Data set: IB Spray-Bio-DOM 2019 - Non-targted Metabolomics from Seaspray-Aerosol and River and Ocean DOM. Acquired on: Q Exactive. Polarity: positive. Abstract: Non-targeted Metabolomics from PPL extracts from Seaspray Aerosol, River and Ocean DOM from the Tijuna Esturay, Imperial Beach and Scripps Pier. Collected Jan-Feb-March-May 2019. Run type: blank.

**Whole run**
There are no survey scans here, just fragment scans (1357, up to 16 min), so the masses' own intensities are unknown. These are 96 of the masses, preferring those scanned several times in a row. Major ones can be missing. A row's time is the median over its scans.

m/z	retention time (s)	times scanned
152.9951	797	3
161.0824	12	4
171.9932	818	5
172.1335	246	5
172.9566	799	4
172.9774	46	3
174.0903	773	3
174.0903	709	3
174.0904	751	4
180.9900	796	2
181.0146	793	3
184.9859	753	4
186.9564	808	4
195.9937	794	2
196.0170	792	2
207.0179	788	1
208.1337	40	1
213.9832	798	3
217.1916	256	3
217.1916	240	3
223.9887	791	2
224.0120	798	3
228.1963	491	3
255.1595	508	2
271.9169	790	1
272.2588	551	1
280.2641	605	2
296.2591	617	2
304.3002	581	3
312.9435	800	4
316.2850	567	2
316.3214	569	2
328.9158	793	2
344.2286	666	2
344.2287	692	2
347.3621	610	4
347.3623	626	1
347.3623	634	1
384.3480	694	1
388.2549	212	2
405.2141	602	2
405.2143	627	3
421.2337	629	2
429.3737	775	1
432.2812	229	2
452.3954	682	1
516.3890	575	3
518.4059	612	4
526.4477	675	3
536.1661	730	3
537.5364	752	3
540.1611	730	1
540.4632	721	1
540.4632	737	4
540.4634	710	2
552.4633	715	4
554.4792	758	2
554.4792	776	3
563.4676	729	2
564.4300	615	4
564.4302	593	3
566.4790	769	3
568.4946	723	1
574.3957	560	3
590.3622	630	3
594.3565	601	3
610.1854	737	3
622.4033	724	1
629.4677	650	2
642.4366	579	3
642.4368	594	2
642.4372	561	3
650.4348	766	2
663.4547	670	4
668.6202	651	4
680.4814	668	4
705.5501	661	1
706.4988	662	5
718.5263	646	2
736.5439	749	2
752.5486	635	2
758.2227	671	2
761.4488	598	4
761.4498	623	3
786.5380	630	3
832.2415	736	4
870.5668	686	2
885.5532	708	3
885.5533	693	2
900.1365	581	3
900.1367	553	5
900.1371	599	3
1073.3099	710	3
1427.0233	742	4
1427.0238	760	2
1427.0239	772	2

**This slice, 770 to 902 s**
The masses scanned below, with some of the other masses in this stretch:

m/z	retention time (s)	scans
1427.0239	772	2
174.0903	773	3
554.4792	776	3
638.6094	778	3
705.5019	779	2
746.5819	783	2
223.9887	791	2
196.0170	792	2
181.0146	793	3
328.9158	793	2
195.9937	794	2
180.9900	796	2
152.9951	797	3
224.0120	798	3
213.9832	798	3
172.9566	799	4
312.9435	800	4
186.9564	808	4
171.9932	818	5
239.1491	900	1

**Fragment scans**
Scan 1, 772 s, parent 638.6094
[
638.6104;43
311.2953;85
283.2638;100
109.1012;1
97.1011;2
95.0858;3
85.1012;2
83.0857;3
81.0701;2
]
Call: Ion formula C40H80NO4+; adduct and structure open.
Peak assignments: 283.2638 C18H35O2+; 311.2953 C20H39O2+; 638.6104 C40H80NO4+ (precursor)

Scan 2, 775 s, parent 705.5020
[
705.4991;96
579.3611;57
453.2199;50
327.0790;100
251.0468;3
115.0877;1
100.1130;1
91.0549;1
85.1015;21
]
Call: Tentative composition C45H70O4P+.
Structure candidates for C45H69O4P [M+H]+, most likely first: 0.09 tris(2-nonylphenyl) phosphate, CCCCCCCCCc1ccccc1OP(=O)(Oc1ccccc1CCCCCCCCC)Oc1ccccc1CCCCCCCCC; 0.07 tris[2-(7-methyloctyl)phenyl] phosphate, CC(C)CCCCCCc1ccccc1OP(=O)(Oc1ccccc1CCCCCCC(C)C)Oc1ccccc1CCCCCCC(C)C; 0.07 tris(4-nonylphenyl) phosphate, CCCCCCCCCc1ccc(OP(=O)(Oc2ccc(CCCCCCCCC)cc2)Oc2ccc(CCCCCCCCC)cc2)cc1; 0.04 CCCCCCC(C)(C)c1ccc(OP(=O)(Oc2ccc(C(C)(C)CCCCCC)cc2)Oc2ccc(C(C)(C)CCCCCC)cc2)cc1 (in silico); 0.73 not listed
Peak assignments: 85.1015 C6H13+; 327.0790 C18H16O4P+; 453.2199 C27H34O4P+; 579.3611 C36H52O4P+; 705.4991 C45H70O4P+ (precursor)

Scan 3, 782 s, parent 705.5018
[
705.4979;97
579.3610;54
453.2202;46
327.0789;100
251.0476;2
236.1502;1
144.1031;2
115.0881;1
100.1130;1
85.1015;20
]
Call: Candidate ion formulas, none certain: C45H70O4P+ 0.28. Small ions: 85.1015 C6H13+.

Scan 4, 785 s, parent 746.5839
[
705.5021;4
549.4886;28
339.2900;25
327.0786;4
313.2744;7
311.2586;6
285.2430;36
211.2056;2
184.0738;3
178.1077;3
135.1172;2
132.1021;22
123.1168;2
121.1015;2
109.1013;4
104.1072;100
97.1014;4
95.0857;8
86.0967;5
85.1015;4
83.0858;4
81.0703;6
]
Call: Small ions: 132.1021 C6H14NO2+, 104.1072 C5H14NO+, 95.0857 C7H11+, 86.0967 C5H12N+, 81.0703 C6H9+.

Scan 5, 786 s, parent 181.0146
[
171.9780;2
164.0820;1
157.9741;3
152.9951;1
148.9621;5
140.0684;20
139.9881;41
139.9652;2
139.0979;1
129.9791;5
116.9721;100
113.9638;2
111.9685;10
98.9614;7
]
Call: Reads as inorganic or metal-containing ion.

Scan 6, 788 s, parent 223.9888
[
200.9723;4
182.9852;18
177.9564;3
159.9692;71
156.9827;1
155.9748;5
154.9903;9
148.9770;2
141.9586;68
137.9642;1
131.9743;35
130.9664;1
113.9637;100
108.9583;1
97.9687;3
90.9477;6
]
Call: Reads as inorganic or metal-containing ion.

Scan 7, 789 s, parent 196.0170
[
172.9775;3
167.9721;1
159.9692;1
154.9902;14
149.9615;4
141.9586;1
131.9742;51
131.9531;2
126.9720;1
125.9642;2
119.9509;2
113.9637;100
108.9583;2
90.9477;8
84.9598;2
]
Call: Reads as inorganic or metal-containing ion.

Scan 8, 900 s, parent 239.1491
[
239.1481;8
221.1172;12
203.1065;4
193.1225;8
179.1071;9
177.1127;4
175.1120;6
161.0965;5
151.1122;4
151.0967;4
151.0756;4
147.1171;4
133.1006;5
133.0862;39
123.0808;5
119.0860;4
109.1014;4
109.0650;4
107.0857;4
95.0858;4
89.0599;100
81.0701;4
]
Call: [M+H]+ of C10H22O6; probably pentaethylene glycol, OCCOCCOCCOCCOCCO or a near isomer.
Structure candidates for C10H22O6 [M+H]+, most likely first: 0.41 pentaethylene glycol, OCCOCCOCCOCCOCCO; 0.59 not listed
Peak assignments: 81.0701 C6H9+; 89.0599 C4H9O2+; 109.0650 C7H9O+; 119.0860 C9H11+; 123.0808 C8H11O+; 133.0862 C6H13O3+; 239.1481 C10H23O6+ (precursor)

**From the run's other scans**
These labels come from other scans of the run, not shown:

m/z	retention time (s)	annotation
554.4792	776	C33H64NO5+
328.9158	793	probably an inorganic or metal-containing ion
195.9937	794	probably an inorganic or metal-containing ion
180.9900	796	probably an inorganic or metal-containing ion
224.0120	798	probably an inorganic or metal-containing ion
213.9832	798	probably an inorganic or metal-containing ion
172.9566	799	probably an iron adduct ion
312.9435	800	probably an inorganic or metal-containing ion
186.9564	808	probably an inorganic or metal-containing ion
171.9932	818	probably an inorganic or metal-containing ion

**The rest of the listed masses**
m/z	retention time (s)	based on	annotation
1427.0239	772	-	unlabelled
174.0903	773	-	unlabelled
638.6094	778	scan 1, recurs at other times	C40H80NO4+ (perhaps background, or a peak's tail)
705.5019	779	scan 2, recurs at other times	tentatively C45H70O4P+ (perhaps background, or a peak's tail)
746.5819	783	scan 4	unlabelled
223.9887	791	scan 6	probably an inorganic or metal-containing ion
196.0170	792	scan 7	probably an inorganic or metal-containing ion
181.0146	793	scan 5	probably an inorganic or metal-containing ion
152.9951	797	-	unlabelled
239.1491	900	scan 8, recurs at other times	likely pentaethylene glycol or an isomer, C10H22O6 [M+H]+, usually a lab contaminant (perhaps background, or a peak's tail)